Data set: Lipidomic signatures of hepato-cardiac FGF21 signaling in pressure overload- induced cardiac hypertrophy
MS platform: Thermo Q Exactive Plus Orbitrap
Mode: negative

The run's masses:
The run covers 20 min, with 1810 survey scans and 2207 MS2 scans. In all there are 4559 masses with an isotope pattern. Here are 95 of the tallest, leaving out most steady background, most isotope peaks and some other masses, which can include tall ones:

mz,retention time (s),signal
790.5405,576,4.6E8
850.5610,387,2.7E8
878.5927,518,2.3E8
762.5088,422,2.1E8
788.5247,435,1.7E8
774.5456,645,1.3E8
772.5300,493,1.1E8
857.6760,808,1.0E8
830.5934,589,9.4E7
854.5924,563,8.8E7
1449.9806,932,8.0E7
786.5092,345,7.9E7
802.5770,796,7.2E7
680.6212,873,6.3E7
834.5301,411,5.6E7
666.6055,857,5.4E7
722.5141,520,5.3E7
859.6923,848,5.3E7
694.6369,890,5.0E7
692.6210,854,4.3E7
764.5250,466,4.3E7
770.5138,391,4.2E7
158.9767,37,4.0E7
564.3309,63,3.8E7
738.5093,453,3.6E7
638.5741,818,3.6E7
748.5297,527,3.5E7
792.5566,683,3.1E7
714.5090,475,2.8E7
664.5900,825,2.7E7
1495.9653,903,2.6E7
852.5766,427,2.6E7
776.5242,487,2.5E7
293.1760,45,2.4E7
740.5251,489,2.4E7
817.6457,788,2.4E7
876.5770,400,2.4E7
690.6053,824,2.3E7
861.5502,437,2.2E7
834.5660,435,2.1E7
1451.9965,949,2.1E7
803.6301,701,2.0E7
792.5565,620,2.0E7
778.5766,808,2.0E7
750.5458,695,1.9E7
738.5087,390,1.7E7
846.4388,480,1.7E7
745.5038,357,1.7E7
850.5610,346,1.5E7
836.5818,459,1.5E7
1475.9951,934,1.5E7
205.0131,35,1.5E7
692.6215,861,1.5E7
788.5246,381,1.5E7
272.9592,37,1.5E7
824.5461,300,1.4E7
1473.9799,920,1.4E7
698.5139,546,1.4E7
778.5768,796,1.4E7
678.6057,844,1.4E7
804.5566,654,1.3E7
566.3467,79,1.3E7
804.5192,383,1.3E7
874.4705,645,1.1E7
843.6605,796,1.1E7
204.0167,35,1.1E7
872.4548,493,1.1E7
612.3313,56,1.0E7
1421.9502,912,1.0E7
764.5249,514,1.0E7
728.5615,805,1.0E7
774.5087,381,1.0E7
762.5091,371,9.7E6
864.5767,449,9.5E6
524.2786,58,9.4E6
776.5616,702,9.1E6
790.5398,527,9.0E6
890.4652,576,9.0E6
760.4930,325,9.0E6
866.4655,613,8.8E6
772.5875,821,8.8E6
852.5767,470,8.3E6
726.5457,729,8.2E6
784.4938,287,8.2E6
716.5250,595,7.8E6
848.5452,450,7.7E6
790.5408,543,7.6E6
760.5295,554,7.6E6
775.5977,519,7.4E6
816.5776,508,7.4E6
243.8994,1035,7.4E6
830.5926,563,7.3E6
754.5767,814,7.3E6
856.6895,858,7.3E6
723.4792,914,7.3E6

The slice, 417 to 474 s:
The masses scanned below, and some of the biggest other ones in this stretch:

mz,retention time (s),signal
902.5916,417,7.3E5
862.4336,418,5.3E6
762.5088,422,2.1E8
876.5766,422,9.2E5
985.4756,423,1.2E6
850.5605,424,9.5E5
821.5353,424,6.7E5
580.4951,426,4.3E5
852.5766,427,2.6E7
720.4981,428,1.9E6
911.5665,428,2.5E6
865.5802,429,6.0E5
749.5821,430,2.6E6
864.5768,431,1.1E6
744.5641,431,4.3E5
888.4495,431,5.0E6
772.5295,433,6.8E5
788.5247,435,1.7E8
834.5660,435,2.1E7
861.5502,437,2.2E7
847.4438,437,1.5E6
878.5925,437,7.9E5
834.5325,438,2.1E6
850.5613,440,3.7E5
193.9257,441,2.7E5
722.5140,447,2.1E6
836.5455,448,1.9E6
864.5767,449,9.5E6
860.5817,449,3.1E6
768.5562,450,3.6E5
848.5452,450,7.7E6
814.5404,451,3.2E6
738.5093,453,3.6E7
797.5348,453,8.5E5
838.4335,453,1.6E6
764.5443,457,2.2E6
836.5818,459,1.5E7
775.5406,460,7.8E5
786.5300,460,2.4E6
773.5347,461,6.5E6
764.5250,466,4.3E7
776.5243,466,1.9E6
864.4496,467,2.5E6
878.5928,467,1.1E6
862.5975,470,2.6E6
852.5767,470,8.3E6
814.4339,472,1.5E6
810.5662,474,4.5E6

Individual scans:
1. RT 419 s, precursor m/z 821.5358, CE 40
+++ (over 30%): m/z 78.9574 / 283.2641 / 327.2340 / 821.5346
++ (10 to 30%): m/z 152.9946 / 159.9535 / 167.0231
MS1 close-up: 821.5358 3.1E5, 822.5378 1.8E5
[M-H]- of PG 18:0_22:6, C46H79O10P (rule-based lipid annotation). Chain lengths come from the fragments; sn-positions and double-bond positions are open.
Peak formulas, by exact mass: m/z 283.2641 C18H35O2-; m/z 821.5346 C46H78O10P- precursor

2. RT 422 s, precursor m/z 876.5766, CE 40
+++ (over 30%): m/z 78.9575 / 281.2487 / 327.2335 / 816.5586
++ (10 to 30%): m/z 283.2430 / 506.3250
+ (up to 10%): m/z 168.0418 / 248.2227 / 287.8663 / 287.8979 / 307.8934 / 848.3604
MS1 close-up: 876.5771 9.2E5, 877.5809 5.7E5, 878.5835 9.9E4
[M+HCOO]- of PC 18:1_22:6, C48H82NO8P (rule-based lipid annotation).
Peak formulas, by exact mass: m/z 248.2227 C13H30NO3-; m/z 281.2487 C18H33O2-; m/z 283.2430 C21H31-; m/z 327.2335 C22H31O2-; m/z 506.3250 C25H49NO7P-

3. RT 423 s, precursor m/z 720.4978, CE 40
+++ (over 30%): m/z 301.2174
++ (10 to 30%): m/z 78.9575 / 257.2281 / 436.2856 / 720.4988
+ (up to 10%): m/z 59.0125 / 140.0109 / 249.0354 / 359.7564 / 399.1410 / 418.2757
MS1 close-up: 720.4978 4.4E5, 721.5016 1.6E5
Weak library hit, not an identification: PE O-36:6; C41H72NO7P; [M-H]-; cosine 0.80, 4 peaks.

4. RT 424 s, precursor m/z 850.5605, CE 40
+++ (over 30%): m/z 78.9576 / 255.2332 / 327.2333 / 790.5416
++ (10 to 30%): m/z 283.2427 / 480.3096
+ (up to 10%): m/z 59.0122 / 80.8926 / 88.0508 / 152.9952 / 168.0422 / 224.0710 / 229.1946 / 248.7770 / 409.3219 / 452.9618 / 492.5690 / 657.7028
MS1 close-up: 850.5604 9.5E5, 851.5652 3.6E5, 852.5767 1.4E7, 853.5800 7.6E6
Lipid: PC 16:0_22:6 (C46H80NO8P, [M+HCOO]-).
Peak formulas, by exact mass: m/z 152.9952 C3H6O5P-; m/z 168.0422 C4H11NO4P-; m/z 224.0710 C14H10NO2-; m/z 255.2332 C16H31O2-; m/z 283.2427 C21H31-; m/z 327.2333 C22H31O2-; m/z 480.3096 C23H47NO7P-

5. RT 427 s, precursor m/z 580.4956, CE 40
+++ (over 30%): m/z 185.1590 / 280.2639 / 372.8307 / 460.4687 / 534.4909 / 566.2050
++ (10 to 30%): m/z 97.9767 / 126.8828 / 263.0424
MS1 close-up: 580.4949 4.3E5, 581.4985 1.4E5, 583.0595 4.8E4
Best ion formula, uncertain: C35H66NO5-.

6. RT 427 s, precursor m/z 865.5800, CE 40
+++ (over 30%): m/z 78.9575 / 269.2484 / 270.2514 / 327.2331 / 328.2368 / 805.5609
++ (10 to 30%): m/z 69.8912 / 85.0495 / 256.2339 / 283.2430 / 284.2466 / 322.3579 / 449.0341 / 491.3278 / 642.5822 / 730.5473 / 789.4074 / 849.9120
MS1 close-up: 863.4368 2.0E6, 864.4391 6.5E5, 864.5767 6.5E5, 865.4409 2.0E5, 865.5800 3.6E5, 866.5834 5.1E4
The ion is C48H83NO10P-. The selected precursor is its M+1 isotope peak.

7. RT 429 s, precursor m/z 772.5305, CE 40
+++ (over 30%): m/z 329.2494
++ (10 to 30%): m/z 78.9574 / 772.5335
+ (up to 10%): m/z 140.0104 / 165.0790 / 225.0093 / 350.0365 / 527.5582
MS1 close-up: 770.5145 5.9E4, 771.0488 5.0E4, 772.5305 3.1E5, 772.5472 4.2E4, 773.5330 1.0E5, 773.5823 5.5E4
Ion C45H75NO7P-, likely [M-H]- of C45H76NO7P; structure open. Estimated probability 0.97. Class: Glycerophospholipids.

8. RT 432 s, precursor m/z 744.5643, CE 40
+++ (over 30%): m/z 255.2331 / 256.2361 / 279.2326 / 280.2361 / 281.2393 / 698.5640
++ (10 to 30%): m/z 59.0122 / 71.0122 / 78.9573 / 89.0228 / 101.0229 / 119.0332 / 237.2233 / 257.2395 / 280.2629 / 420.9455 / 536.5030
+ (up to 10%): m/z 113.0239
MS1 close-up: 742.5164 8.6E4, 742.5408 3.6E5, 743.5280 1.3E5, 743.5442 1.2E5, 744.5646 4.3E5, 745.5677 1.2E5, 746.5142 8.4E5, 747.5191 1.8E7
Best ion formula, uncertain: C41H78NO10-. Much of the strong signal is not assigned to this ion.

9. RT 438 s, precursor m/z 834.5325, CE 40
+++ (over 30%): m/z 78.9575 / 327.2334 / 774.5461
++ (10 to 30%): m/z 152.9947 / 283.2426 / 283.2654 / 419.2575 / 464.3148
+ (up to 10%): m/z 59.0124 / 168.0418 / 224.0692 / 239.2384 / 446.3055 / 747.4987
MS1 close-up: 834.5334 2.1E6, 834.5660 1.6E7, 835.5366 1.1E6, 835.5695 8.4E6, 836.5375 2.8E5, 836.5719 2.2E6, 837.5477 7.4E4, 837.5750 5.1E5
The ion is C46H77NO10P-. The spectrum may be mixed.

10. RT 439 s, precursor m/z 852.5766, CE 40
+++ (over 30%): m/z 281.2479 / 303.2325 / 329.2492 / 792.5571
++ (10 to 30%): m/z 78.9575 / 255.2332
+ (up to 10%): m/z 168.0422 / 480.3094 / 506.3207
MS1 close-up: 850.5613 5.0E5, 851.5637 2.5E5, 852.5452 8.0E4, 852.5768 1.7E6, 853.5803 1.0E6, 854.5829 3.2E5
Fragments are those of a phosphatidylcholine. Mass fits PC 38:5, C46H82NO8P, as [M+HCOO]-.
Peak formulas, by exact mass: m/z 168.0422 C4H11NO4P-; m/z 255.2332 C16H31O2-; m/z 281.2479 C18H33O2-; m/z 303.2325 C20H31O2-; m/z 329.2492 C22H33O2-; m/z 480.3094 C23H47NO7P-

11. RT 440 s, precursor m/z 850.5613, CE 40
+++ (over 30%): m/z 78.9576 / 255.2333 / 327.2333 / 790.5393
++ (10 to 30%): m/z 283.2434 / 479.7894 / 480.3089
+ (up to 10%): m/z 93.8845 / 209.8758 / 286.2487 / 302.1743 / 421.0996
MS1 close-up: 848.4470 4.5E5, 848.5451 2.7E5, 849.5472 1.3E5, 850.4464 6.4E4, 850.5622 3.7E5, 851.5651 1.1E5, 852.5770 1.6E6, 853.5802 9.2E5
The fragments point to phosphatidylcholine: PC 16:0_22:6, C46H80NO8P, [M+HCOO]-.
Peak formulas, by exact mass: m/z 255.2333 C16H31O2-; m/z 283.2434 C21H31-; m/z 302.1743 C11H29NO6P-; m/z 327.2333 C22H31O2-; m/z 480.3089 C23H47NO7P-; m/z 790.5393 C45H77NO8P-

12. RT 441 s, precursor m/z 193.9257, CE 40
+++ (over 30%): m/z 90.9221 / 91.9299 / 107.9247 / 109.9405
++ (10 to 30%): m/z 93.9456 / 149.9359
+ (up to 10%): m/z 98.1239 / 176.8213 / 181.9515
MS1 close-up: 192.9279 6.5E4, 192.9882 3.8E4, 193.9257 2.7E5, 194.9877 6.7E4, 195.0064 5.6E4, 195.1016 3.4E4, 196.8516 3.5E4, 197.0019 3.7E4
Likely inorganic or metal-containing ion. Estimated probability 0.80.

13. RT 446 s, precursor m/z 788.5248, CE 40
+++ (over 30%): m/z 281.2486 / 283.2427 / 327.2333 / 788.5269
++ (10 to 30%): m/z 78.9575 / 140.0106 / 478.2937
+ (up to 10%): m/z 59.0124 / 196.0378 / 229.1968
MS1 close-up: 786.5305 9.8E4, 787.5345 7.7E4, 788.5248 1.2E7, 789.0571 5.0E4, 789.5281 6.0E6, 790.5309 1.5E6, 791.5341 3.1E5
The fragments point to phosphatidylethanolamine: PE 18:1_22:6, C45H76NO8P, [M-H]-. Chain lengths come from the fragments; sn-positions and double-bond positions are open.
Peak formulas, by exact mass: m/z 140.0106 C6H4O4-•; m/z 196.0378 C5H11NO5P-; m/z 229.1968 C17H25-; m/z 281.2486 C18H33O2-; m/z 283.2427 C21H31-; m/z 327.2333 C22H31O2-; m/z 478.2937 C23H45NO7P-; m/z 788.5269 C45H75NO8P- precursor

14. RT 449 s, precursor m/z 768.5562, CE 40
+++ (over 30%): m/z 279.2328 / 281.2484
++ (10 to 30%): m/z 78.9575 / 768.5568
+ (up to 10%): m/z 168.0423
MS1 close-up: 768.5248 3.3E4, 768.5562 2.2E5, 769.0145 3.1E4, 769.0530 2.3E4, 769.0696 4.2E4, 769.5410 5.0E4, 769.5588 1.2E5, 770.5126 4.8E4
Ion C43H79NO8P-, likely [M-H]- of C43H80NO8P; structure open. Estimated probability 0.99.
Candidates for C43H80NO8P [M-H]-, with the chance of each: PE-NMe2(18:2(9Z,12Z)/18:1(9Z)), CCCCCC=CCC=CCCCCCCCC(=O)OCC(COP(=O)(O)OCCN(C)C)OC(=O)CCCCCCCC=CCCCCCCCC: 0.14; PE-NMe2(18:1(9Z)/18:2(9Z,12Z)), CCCCCC=CCC=CCCCCCCCC(=O)OC(COC(=O)CCCCCCCC=CCCCCCCCC)COP(=O)(O)OCCN(C)C: 0.03; none of these: 0.83
Peak formulas, by exact mass: m/z 168.0423 C4H11NO4P-; m/z 279.2328 C18H31O2-; m/z 281.2484 C18H33O2-; m/z 768.5568 C43H79NO8P- precursor

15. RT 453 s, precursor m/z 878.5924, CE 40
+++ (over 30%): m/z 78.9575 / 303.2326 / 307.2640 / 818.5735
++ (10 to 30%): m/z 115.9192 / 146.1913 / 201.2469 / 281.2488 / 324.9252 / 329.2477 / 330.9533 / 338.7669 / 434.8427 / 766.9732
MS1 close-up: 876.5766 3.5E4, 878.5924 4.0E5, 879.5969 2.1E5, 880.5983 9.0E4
[M+HCOO]- of PC 40:6, C48H84NO8P (rule-based lipid annotation).
Peak formulas, by exact mass: m/z 281.2488 C18H33O2-; m/z 303.2326 C20H31O2-; m/z 307.2640 C20H35O2-; m/z 329.2477 C22H33O2-

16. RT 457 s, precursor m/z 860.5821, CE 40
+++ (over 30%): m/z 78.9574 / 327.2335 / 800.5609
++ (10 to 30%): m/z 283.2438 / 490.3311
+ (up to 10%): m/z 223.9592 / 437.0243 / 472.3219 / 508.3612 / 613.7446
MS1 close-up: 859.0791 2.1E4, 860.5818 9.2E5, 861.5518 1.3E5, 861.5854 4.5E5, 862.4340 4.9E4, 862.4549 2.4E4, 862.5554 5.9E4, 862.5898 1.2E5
Lipid PC O-40:8 (C48H82NO7P, [M+HCOO]-); chains and positions are not fixed. Estimated probability 0.97.
Peak formulas, by exact mass: m/z 223.9592 C4H3NO8P-; m/z 283.2438 C21H31-; m/z 327.2335 C22H31O2-; m/z 472.3219 C32H42NO2-; m/z 800.5609 C47H79NO7P-

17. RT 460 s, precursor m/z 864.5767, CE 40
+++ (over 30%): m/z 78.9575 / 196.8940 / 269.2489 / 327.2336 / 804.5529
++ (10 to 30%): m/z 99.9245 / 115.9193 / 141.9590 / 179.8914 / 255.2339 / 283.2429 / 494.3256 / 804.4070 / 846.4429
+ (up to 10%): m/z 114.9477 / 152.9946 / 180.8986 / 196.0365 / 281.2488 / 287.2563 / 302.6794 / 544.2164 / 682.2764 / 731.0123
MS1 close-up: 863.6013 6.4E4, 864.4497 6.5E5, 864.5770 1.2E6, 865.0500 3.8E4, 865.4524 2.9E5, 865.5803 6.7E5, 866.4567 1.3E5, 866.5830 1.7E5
phosphatidylcholine; PC 17:0_22:6; C47H82NO8P; [M+HCOO]-.
Peak formulas, by exact mass: m/z 269.2489 C17H33O2-; m/z 281.2488 C18H33O2-; m/z 283.2429 C21H31-; m/z 327.2336 C22H31O2-; m/z 804.5529 C46H79NO8P-

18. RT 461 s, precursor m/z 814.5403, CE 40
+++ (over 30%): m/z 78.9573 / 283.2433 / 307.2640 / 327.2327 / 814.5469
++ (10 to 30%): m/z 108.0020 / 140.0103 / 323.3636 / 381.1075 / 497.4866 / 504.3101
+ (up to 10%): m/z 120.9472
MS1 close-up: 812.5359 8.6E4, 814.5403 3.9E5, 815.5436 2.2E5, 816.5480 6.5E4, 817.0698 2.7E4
Fragments are those of a phosphatidylethanolamine. Mass fits PE 20:2_22:6, C47H78NO8P, as [M-H]-.
Peak formulas, by exact mass: m/z 283.2433 C21H31-; m/z 307.2640 C20H35O2-; m/z 327.2327 C22H31O2-; m/z 814.5469 C47H77NO8P- precursor

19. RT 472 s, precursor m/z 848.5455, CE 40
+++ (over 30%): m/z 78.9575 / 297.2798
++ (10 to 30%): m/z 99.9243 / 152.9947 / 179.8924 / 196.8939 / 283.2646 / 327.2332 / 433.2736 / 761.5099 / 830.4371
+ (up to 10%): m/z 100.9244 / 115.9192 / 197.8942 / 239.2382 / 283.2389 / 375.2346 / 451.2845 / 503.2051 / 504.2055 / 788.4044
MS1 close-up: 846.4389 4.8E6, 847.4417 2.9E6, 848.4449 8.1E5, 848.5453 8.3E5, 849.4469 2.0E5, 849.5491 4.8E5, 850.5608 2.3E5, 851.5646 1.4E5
PS 19:0_22:6, C47H80NO10P, [M-H]-; phosphatidylserine by its class-specific fragments.
Peak formulas, by exact mass: m/z 239.2382 C16H31O-; m/z 283.2646 C18H35O2-; m/z 297.2798 C19H37O2-; m/z 327.2332 C22H31O2-; m/z 433.2736 C29H37O3-; m/z 451.2845 C29H39O4-; m/z 503.2051 C23H36O10P-; m/z 761.5099 C44H74O8P-

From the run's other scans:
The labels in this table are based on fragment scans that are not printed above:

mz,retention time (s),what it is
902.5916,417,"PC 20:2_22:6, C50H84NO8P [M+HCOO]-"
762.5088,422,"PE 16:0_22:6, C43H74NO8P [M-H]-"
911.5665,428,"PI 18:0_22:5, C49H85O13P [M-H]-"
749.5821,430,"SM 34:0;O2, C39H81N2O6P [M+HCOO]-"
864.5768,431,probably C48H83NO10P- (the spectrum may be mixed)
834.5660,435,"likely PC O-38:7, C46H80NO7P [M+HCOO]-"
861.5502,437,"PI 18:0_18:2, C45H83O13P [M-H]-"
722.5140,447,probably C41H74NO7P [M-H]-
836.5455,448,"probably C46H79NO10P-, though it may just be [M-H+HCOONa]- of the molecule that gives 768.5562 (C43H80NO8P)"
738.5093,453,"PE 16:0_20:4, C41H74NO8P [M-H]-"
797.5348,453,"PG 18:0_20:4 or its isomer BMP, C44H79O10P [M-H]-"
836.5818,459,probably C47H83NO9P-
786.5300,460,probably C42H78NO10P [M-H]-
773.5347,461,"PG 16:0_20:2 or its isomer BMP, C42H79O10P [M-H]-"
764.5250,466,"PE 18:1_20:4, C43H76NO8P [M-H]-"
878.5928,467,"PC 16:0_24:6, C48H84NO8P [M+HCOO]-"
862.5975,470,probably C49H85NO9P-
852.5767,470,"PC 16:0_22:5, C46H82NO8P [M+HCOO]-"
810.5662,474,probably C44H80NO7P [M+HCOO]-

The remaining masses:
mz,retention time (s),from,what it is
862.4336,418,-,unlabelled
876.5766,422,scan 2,"PC 18:1_22:6, C48H82NO8P [M+HCOO]-"
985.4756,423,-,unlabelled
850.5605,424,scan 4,"PC 16:0_22:6, C46H80NO8P [M+HCOO]-"
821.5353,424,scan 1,"PG 18:0_22:6 or its isomer BMP, C46H79O10P [M-H]-"
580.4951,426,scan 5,tentatively C35H66NO5-
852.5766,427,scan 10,"PC 38:5, C46H82NO8P [M+HCOO]-"
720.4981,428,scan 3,unlabelled
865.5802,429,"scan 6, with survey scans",probably an isotope peak of 864.5768
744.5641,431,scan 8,tentatively C41H78NO10- (the spectrum may be mixed)
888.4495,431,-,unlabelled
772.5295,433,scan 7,probably C45H76NO7P [M-H]-
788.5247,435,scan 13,"PE 18:1_22:6, C45H76NO8P [M-H]-"
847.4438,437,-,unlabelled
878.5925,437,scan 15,"PC 40:6, C48H84NO8P [M+HCOO]-"
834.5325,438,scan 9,probably C46H77NO10P- (the spectrum may be mixed)
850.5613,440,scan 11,"PC 16:0_22:6, C46H80NO8P [M+HCOO]-"
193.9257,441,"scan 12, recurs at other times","probably an inorganic or metal-containing ion (perhaps background, or a peak's tail)"
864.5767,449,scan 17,"PC 17:0_22:6, C47H82NO8P [M+HCOO]-"
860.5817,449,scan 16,"PC O-40:8, C48H82NO7P [M+HCOO]-"
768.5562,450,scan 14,probably C43H80NO8P [M-H]-
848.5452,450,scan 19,"PS 19:0_22:6, C47H80NO10P [M-H]-"
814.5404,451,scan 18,"PE 20:2_22:6, C47H78NO8P [M-H]-"
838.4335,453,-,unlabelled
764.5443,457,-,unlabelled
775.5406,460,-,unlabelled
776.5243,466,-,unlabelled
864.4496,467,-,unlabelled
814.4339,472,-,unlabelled